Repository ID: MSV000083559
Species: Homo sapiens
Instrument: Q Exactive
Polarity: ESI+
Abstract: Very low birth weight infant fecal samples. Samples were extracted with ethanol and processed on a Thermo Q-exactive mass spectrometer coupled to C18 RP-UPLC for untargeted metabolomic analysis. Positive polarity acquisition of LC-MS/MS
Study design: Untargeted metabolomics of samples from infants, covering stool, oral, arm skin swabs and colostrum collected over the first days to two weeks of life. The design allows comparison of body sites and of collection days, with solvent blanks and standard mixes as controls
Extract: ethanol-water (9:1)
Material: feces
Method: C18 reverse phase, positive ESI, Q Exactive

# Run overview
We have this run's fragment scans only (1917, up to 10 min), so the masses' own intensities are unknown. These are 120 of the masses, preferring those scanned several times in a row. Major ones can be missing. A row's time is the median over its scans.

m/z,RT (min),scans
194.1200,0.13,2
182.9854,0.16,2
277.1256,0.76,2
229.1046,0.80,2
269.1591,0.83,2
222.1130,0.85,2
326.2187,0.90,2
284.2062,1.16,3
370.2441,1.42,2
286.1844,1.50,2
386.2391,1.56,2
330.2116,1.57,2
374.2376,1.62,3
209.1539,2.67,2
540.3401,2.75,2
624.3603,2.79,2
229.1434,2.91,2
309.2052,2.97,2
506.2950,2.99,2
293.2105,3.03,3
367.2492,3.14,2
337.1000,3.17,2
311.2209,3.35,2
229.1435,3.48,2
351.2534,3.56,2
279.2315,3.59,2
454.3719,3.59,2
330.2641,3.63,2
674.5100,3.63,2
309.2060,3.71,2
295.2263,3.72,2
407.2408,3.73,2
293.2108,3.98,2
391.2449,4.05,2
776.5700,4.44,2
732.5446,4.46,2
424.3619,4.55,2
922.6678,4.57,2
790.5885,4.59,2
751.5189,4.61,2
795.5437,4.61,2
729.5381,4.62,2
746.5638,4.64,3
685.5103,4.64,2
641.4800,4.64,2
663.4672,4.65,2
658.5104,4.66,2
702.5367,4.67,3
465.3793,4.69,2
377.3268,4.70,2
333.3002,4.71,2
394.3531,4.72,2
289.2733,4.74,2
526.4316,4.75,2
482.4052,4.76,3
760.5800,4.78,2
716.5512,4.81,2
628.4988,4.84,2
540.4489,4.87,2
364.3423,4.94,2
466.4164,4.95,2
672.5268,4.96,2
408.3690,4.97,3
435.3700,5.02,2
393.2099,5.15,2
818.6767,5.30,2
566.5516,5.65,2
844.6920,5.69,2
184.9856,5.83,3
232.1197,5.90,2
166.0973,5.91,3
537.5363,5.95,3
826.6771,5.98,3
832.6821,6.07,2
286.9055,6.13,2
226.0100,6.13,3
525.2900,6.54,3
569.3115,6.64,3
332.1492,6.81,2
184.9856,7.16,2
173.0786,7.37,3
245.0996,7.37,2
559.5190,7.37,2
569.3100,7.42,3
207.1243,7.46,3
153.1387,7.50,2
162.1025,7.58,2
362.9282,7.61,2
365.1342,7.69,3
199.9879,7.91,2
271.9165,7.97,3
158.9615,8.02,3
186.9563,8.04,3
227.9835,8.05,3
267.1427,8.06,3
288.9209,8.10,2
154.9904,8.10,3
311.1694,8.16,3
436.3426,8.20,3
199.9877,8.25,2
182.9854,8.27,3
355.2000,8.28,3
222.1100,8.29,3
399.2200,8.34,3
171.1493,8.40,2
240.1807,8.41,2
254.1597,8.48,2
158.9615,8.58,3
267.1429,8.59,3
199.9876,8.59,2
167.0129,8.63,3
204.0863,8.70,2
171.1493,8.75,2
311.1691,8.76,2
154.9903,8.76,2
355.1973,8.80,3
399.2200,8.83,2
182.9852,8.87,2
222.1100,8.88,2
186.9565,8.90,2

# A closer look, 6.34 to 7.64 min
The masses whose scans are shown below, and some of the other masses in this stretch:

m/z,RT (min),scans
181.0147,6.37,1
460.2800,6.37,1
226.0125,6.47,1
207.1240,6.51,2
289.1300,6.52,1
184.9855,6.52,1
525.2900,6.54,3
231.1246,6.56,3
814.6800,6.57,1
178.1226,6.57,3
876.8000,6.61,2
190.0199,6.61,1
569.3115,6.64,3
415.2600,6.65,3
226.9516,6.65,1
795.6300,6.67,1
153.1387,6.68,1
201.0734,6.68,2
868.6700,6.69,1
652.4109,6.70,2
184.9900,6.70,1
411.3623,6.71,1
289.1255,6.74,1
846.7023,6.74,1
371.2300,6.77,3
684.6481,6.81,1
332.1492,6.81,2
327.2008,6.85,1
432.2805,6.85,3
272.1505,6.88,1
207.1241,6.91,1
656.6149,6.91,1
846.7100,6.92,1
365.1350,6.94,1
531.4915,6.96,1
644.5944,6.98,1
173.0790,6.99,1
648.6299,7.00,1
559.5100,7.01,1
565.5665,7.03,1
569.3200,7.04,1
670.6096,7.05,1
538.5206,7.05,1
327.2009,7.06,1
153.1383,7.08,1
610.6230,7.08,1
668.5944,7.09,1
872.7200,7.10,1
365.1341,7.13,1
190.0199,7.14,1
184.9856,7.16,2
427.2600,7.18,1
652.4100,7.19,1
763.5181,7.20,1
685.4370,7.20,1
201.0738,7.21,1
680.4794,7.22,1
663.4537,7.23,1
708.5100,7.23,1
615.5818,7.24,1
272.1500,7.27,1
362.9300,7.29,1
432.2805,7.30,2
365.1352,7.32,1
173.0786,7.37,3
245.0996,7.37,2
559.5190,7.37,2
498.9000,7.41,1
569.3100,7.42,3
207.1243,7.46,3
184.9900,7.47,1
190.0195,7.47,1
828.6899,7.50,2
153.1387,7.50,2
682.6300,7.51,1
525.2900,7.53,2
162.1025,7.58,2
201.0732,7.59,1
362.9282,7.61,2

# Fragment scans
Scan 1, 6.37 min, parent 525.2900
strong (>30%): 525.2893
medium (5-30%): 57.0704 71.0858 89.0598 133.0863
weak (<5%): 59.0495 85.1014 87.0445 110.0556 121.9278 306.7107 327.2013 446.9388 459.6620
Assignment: [M+Na]+ of C22H46O12, probably undecaethylene glycol, OCCOCCOCCOCCOCCOCCOCCOCCOCCOCCOCCO. This ion alone may not settle the call. (p = 0.82).
Peak assignments:
  525.2893 = precursor
  327.2013 = C14H31O8+ (piece *OCCOCCOCCOCCOCCOCCOCCO)
  89.0598 = C4H9O2+ (piece *CCOCCO)
  87.0445 = C4H7O2+
  85.1014 = C6H13+
  71.0858 = C5H11+
  59.0495 = C3H7O+
  57.0704 = C4H9+

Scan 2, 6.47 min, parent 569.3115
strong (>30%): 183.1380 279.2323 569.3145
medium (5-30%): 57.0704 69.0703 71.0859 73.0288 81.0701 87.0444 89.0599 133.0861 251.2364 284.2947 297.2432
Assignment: By mass alone: 89.0599 C4H9O2+, 87.0444 C4H7O2+, 81.0701 C6H9+, 73.0288 C3H5O2+, 71.0859 C5H11+, 69.0703 C5H9+, 57.0704 C4H9+. Often a marker: 89.0599 (polyethylene glycol unit); isomers are possible. Tentative formulas, best first: C33H45O8+, score 0.29. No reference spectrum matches.

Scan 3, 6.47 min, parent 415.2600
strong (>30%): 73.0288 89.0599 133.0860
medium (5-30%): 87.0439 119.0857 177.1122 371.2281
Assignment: Tentative formulas, best first: C22H40O5P+, score 0.63. Top candidate: [M+H]+ of C22H39O5P. Assuming C22H40O5P+: peaks explained: 119.0857 C9H11+, 87.0439 C4H7O2+, 73.0288 C3H5O2+. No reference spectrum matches.

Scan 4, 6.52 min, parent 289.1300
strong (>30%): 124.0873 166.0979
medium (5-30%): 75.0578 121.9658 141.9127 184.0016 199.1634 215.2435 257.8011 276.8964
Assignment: Tentative formulas, best first: C14H17N4O3+, score 0.18. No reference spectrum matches.

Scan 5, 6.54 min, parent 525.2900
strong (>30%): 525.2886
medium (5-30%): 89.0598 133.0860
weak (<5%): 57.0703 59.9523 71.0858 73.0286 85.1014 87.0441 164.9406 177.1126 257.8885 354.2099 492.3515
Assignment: [M+Na]+ of C22H46O12; best candidate, uncertain: undecaethylene glycol, OCCOCCOCCOCCOCCOCCOCCOCCOCCOCCOCCO. (p = 0.52).
Peak assignments:
  525.2886 = precursor
  89.0598 = C4H9O2+
  87.0441 = C4H7O2+
  85.1014 = C6H13+
  73.0286 = C3H5O2+
  71.0858 = C5H11+
  57.0703 = C4H9+
Ranked candidates for C22H46O12 [M+Na]+:
  undecaethylene glycol, OCCOCCOCCOCCOCCOCCOCCOCCOCCOCCOCCO, p=52%
  not listed, p=48%

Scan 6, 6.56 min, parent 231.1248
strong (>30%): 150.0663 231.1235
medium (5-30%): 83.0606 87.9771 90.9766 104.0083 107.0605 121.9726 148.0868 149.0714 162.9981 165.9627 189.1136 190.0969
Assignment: Best ion formula, uncertain: C12H15N4O+. (p = 0.64).
Peak assignments:
  231.1235 = precursor
  190.0969 = C10H12N3O+
  189.1136 = C10H13N4+
  150.0663 = C7H8N3O+
  149.0714 = C8H9N2O+
  148.0868 = C8H10N3+
  107.0605 = C6H7N2+
  83.0606 = C4H7N2+

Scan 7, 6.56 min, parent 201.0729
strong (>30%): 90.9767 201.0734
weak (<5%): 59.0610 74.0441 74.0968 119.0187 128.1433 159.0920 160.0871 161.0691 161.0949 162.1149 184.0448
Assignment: Formula: undetermined. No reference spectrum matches.

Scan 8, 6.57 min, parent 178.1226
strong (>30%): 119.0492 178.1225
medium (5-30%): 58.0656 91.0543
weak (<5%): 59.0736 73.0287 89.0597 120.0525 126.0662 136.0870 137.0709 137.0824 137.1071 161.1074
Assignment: Composition C11H16NO+; not identified further. A better scan would help confirm this. (p = 0.98).
Peak assignments:
  178.1225 = precursor
  119.0492 = C8H7O+
  91.0543 = C7H7+
  58.0656 = C3H8N+
Ranked candidates for C11H16NO [M]+:
  (2-formylphenyl)methyl-trimethylazanium, C[N+](C)(C)Cc1ccccc1C=O, p=7%
  (3-formylphenyl)methyl-trimethylazanium, C[N+](C)(C)Cc1cccc(C=O)c1, p=4%
  not listed, p=89%

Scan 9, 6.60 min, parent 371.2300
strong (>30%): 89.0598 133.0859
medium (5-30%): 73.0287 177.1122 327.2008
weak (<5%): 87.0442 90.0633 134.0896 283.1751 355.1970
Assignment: [M+H]+ of C16H34O9; best candidate, uncertain: Octaethylene glycol, OCCOCCOCCOCCOCCOCCOCCOCCO. (p = 0.66).
Peak assignments:
  327.2008 = C14H31O8+
  89.0598 = C4H9O2+
  87.0442 = C4H7O2+
  73.0287 = C3H5O2+
Ranked candidates for C16H34O9 [M+H]+:
  Octaethylene glycol, OCCOCCOCCOCCOCCOCCOCCOCCO, p=66%
  not listed, p=34%

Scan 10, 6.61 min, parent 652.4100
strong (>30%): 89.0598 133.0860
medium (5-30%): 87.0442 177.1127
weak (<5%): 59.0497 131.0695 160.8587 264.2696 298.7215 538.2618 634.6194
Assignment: [M+NH4]+ of C28H58O15, probably HO-PEG14-OH, OCCOCCOCCOCCOCCOCCOCCOCCOCCOCCOCCOCCOCCOCCO. (p = 0.85).
Peak assignments:
  89.0598 = C4H9O2+ (piece *CCOCCO)
  87.0442 = C4H7O2+
Ranked candidates for C28H58O15 [M+NH4]+:
  HO-PEG14-OH, OCCOCCOCCOCCOCCOCCOCCOCCOCCOCCOCCOCCOCCOCCO, p=85%
  not listed, p=15%

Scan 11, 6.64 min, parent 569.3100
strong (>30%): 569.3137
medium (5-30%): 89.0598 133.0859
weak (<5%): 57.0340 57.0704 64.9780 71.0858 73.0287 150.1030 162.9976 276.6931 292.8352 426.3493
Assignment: By mass alone: 89.0598 C4H9O2+, 73.0287 C3H5O2+, 71.0858 C5H11+, 57.0704 C4H9+, 57.0340 C3H5O+. Often a marker: 89.0598 (polyethylene glycol unit); isomers are possible. Formula: undetermined. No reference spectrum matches.

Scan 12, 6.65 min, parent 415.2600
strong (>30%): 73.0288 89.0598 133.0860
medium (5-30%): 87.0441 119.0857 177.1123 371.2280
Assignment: Tentative formulas, best first: C22H40O5P+, score 0.57. Top candidate: [M+H]+ of C22H39O5P. Assuming C22H40O5P+: peaks explained: 119.0857 C9H11+, 87.0441 C4H7O2+, 73.0288 C3H5O2+. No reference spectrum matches.

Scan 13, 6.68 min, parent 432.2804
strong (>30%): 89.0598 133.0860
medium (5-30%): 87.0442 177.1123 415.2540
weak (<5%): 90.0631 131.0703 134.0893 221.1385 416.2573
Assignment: [M+NH4]+ of C18H38O10, probably Nonaethylene glycol, OCCOCCOCCOCCOCCOCCOCCOCCOCCO. (p = 0.88).
Peak assignments:
  415.2540 = C18H39O10+
  89.0598 = C4H9O2+ (piece *CCOCCO)
  87.0442 = C4H7O2+
Ranked candidates for C18H38O10 [M+NH4]+:
  Nonaethylene glycol, OCCOCCOCCOCCOCCOCCOCCOCCOCCO, p=88%
  not listed, p=12%

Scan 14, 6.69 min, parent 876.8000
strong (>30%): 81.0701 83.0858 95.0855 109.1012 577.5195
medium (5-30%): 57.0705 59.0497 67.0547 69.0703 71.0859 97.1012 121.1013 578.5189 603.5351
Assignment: Best ion formula, uncertain: C55H106NO6+. This ion alone may not settle the call. (p = 0.80).
Peak assignments:
  603.5351 = C39H71O4+
  578.5189 = C36H68NO4+
  577.5195 = C37H69O4+
  121.1013 = C9H13+
  109.1012 = C8H13+
  97.1012 = C7H13+
  95.0855 = C7H11+
  83.0858 = C6H11+
  81.0701 = C6H9+
  71.0859 = C5H11+
  69.0703 = C5H9+
  67.0547 = C5H7+
  59.0497 = C3H7O+
  57.0705 = C4H9+

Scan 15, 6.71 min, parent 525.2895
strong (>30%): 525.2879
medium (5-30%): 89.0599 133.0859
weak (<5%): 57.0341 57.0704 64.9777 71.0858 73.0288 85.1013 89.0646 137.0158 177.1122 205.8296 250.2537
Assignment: [M+Na]+ of C22H46O12; best candidate, uncertain: undecaethylene glycol, OCCOCCOCCOCCOCCOCCOCCOCCOCCOCCOCCO. (p = 0.52).
Peak assignments:
  525.2879 = precursor
  89.0599 = C4H9O2+
  85.1013 = C6H13+
  73.0288 = C3H5O2+
  71.0858 = C5H11+
  57.0704 = C4H9+
  57.0341 = C3H5O+
Ranked candidates for C22H46O12 [M+Na]+:
  undecaethylene glycol, OCCOCCOCCOCCOCCOCCOCCOCCOCCOCCOCCO, p=52%
  not listed, p=48%

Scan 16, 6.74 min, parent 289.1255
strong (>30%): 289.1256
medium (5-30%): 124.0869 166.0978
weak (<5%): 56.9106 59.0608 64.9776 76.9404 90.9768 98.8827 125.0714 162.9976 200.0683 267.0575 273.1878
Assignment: By mass alone: 59.0608 C2H7N2+. Formula: undetermined. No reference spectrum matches.

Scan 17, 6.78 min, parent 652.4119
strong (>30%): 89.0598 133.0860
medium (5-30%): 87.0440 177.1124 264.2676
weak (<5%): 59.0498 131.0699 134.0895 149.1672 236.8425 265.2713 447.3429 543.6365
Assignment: [M+NH4]+ of C28H58O15, probably HO-PEG14-OH, OCCOCCOCCOCCOCCOCCOCCOCCOCCOCCOCCOCCOCCOCCO. (p = 0.84). Likely class: Organooxygen compounds.
Peak assignments:
  264.2676 = C18H34N+
  89.0598 = C4H9O2+ (piece *CCOCCO)
  87.0440 = C4H7O2+
  59.0498 = C3H7O+
Ranked candidates for C28H58O15 [M+NH4]+:
  HO-PEG14-OH, OCCOCCOCCOCCOCCOCCOCCOCCOCCOCCOCCOCCOCCOCCO, p=84%
  not listed, p=16%

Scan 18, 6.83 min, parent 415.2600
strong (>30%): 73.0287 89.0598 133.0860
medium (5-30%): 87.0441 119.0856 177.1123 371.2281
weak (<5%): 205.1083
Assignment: By mass alone: 119.0856 C9H11+, 89.0598 C4H9O2+, 87.0441 C4H7O2+, 73.0287 C3H5O2+. Often a marker: 89.0598 (polyethylene glycol unit); isomers are possible. Tentative formulas, best first: C22H40O5P+, score 0.44. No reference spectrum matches.

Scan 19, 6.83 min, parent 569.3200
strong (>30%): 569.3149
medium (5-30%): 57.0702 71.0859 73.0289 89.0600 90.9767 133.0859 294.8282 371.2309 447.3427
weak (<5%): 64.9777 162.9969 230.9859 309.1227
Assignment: By mass alone: 89.0600 C4H9O2+, 73.0289 C3H5O2+, 71.0859 C5H11+, 57.0702 C4H9+. Often a marker: 89.0600 (polyethylene glycol unit); isomers are possible. Formula: undetermined. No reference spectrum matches.

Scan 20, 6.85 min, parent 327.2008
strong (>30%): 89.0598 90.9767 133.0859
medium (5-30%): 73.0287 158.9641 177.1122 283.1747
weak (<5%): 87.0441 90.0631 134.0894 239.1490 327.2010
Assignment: Likely heptaethylene glycol, OCCOCCOCCOCCOCCOCCOCCO or a close isomer (C14H30O8, [M+H]+). (p = 0.78).
Peak assignments:
  327.2010 = precursor
  283.1747 = C12H27O7+
  89.0598 = C4H9O2+
  73.0287 = C3H5O2+
Ranked candidates for C14H30O8 [M+H]+:
  heptaethylene glycol, OCCOCCOCCOCCOCCOCCOCCO, p=44%
  not listed, p=56%

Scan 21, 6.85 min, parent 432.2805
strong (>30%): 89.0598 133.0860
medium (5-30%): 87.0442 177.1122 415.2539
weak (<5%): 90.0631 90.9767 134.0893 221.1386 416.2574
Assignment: [M+NH4]+ of C18H38O10, probably Nonaethylene glycol, OCCOCCOCCOCCOCCOCCOCCOCCOCCO. (p = 0.88). Likely class: Organooxygen compounds.
Peak assignments:
  415.2539 = C18H39O10+
  89.0598 = C4H9O2+ (piece *CCOCCO)
  87.0442 = C4H7O2+
Ranked candidates for C18H38O10 [M+NH4]+:
  Nonaethylene glycol, OCCOCCOCCOCCOCCOCCOCCOCCOCCO, p=88%
  not listed, p=12%

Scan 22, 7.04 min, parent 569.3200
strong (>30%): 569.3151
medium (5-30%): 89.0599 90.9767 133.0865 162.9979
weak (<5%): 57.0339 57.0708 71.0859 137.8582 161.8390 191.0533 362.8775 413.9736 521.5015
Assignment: By mass alone: 89.0599 C4H9O2+, 71.0859 C5H11+, 57.0708 C4H9+, 57.0339 C3H5O+. Often a marker: 89.0599 (polyethylene glycol unit); isomers are possible. Formula: undetermined. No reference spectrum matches.

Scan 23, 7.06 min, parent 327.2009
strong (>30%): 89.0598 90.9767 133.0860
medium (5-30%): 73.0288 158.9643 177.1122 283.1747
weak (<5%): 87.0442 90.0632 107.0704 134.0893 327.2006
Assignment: [M+H]+ of C14H30O8; best candidate, uncertain: heptaethylene glycol, OCCOCCOCCOCCOCCOCCOCCO. (p = 0.57). Likely class: Organooxygen compounds.
Peak assignments:
  327.2006 = precursor
  283.1747 = C12H27O7+
  89.0598 = C4H9O2+
  73.0288 = C3H5O2+
Ranked candidates for C14H30O8 [M+H]+:
  heptaethylene glycol, OCCOCCOCCOCCOCCOCCOCCO, p=57%
  not listed, p=43%

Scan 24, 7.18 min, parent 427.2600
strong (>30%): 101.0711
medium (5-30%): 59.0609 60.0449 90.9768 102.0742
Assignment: By mass alone: 101.0711 C4H9N2O+, 60.0449 C2H6NO+, 59.0609 C2H7N2+. Tentative formulas, best first: C25H35N2O4+, score 0.09. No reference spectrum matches.

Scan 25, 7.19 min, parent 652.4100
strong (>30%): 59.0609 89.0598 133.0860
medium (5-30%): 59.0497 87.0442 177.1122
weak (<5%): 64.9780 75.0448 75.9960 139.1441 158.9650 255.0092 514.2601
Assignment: [M+NH4]+ of C28H58O15, probably HO-PEG14-OH, OCCOCCOCCOCCOCCOCCOCCOCCOCCOCCOCCOCCOCCOCCO. (p = 0.83). Likely class: Organooxygen compounds.
Peak assignments:
  89.0598 = C4H9O2+ (piece *CCOCCO)
  87.0442 = C4H7O2+
  59.0497 = C3H7O+
Ranked candidates for C28H58O15 [M+NH4]+:
  HO-PEG14-OH, OCCOCCOCCOCCOCCOCCOCCOCCOCCOCCOCCOCCOCCOCCO, p=83%
  not listed, p=17%

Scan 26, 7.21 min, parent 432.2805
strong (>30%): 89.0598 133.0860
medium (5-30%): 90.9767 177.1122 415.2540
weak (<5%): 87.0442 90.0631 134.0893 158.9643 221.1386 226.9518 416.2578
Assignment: [M+NH4]+ of C18H38O10, probably Nonaethylene glycol, OCCOCCOCCOCCOCCOCCOCCOCCOCCO. (p = 0.87).
Peak assignments:
  415.2540 = C18H39O10+
  89.0598 = C4H9O2+ (piece *CCOCCO)
  87.0442 = C4H7O2+
Ranked candidates for C18H38O10 [M+NH4]+:
  Nonaethylene glycol, OCCOCCOCCOCCOCCOCCOCCOCCOCCO, p=87%
  not listed, p=13%

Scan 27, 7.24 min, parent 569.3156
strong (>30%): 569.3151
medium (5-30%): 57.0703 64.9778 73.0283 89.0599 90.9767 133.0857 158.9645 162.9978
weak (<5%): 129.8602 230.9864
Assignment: Best ion formula, uncertain: C24H50NaO13+. This ion alone may not settle the call.

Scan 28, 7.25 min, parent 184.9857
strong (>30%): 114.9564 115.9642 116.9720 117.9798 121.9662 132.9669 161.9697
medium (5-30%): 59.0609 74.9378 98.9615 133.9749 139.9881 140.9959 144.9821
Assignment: Likely inorganic or metal-containing ion. (p = 0.80)

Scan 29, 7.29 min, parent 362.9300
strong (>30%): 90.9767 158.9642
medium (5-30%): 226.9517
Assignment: Likely salt cluster ion. (p = 0.97)

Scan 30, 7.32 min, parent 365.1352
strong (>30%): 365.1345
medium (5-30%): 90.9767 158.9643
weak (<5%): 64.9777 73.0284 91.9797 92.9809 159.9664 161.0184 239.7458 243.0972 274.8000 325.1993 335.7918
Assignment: Composition C20H22NaO5+; not identified further. This ion alone may not settle the call.

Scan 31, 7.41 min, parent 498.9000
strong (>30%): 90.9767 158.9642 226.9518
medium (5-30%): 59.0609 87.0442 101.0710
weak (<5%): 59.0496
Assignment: Likely salt cluster ion. (p = 0.96)

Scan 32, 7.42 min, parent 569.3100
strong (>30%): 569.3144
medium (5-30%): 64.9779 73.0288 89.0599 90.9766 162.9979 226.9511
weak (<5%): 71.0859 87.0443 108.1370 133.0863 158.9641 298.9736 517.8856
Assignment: By mass alone: 89.0599 C4H9O2+, 87.0443 C4H7O2+, 73.0288 C3H5O2+, 71.0859 C5H11+. Often a marker: 89.0599 (polyethylene glycol unit); isomers are possible. Formula: undetermined. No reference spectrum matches.

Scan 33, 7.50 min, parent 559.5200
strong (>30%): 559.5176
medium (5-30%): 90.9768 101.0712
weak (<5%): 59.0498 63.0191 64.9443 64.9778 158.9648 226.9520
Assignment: Likely inorganic or metal-containing ion. (p = 0.80)

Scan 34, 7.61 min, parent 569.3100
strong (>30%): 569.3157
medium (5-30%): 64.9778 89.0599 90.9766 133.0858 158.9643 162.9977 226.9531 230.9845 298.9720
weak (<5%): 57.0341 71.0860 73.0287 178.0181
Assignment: Best ion formula, uncertain: C24H50NaO13+. This ion alone may not settle the call.

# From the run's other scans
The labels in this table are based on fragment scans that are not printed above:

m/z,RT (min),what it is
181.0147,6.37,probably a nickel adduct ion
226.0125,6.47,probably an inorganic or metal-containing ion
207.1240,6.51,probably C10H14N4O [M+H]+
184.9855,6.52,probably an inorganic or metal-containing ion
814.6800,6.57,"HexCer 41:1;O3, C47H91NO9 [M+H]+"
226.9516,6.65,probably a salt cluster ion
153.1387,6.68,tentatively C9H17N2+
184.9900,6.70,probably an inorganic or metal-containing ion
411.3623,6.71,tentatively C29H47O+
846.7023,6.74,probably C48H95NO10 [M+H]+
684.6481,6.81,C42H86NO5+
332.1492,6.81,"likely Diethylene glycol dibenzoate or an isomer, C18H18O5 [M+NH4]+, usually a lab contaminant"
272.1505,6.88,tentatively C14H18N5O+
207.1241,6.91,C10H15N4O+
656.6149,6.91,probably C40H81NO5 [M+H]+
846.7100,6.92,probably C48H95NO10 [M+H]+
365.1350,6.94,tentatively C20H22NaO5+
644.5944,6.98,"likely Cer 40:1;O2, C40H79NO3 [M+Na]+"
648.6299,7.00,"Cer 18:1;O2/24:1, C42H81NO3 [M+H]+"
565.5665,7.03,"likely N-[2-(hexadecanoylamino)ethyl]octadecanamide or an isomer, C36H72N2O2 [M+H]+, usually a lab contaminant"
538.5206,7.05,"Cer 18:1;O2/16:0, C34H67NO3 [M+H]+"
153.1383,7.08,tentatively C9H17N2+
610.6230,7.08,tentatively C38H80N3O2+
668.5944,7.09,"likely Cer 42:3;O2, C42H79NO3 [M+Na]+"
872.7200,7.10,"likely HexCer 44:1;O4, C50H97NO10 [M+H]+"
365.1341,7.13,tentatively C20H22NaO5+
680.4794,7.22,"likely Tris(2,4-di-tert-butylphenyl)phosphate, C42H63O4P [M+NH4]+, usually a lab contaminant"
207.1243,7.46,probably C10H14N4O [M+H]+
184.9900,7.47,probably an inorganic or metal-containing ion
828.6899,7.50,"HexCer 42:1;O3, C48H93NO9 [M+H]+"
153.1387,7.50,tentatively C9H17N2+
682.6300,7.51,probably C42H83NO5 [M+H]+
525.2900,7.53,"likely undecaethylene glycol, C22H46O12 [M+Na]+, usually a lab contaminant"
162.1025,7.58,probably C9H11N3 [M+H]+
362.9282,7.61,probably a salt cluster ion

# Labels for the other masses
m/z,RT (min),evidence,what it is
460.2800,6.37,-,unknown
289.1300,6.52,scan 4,unknown
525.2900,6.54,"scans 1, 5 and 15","likely undecaethylene glycol, C22H46O12 [M+Na]+, usually a lab contaminant"
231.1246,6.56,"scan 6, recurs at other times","tentatively C12H15N4O+ (perhaps background, or a peak's tail)"
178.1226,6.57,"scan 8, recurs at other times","probably C11H16NO+ (perhaps background, or a peak's tail)"
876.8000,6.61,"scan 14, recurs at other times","tentatively C55H106NO6+ (perhaps background, or a peak's tail)"
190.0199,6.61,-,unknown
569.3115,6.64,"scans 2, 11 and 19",unknown
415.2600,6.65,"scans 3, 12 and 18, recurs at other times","unknown (perhaps background, or a peak's tail)"
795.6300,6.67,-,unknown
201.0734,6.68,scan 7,unknown
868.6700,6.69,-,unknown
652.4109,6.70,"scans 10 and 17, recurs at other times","likely HO-PEG14-OH, C28H58O15 [M+NH4]+, usually a lab contaminant (perhaps background, or a peak's tail)"
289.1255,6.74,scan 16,unknown
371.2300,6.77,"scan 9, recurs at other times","tentatively Octaethylene glycol, C16H34O9 [M+H]+, usually a lab contaminant (perhaps background, or a peak's tail)"
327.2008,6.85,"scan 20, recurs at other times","likely heptaethylene glycol or an isomer, C14H30O8 [M+H]+, usually a lab contaminant (perhaps background, or a peak's tail)"
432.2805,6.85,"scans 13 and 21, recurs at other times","likely Nonaethylene glycol, C18H38O10 [M+NH4]+, usually a lab contaminant (perhaps background, or a peak's tail)"
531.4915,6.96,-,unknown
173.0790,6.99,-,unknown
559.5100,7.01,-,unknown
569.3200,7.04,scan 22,unknown
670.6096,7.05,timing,probably [M+Na]+ of the molecule that gives 648.6299 (Cer 18:1;O2/24:1)
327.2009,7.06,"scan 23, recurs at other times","tentatively heptaethylene glycol, C14H30O8 [M+H]+, usually a lab contaminant (perhaps background, or a peak's tail)"
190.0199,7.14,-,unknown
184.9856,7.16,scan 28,probably an inorganic or metal-containing ion
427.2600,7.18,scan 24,unknown
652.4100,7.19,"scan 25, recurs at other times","likely HO-PEG14-OH, C28H58O15 [M+NH4]+, usually a lab contaminant (perhaps background, or a peak's tail)"
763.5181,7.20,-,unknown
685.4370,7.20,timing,"probably [M+Na]+ of the molecule that gives 680.4794 (likely Tris(2,4-di-tert-butylphenyl)phosphate), usually a lab contaminant"
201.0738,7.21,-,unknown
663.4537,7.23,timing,"probably [M+H]+ of the molecule that gives 680.4794 (likely Tris(2,4-di-tert-butylphenyl)phosphate), usually a lab contaminant"
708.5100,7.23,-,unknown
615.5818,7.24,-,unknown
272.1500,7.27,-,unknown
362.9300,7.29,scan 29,probably a salt cluster ion
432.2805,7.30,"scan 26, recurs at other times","likely Nonaethylene glycol, C18H38O10 [M+NH4]+, usually a lab contaminant (perhaps background, or a peak's tail)"
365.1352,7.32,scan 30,probably C20H22NaO5+
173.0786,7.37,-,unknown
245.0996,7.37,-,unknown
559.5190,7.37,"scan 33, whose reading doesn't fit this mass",unknown
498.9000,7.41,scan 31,probably a salt cluster ion
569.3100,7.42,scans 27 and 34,tentatively C24H50NaO13+
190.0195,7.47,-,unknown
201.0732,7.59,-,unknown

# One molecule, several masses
- At 7.00 min, 2 masses probably come from one molecule, Cer 18:1;O2/24:1 (C42H81NO3): 648.6299 [M+H]+ and 670.6096 [M+Na]+.
- At 7.22 min, 3 masses probably come from one molecule, likely Tris(2,4-di-tert-butylphenyl)phosphate (C42H63O4P), usually a lab contaminant: 680.4794 [M+NH4]+, 663.4537 [M+H]+ and 685.4370 [M+Na]+.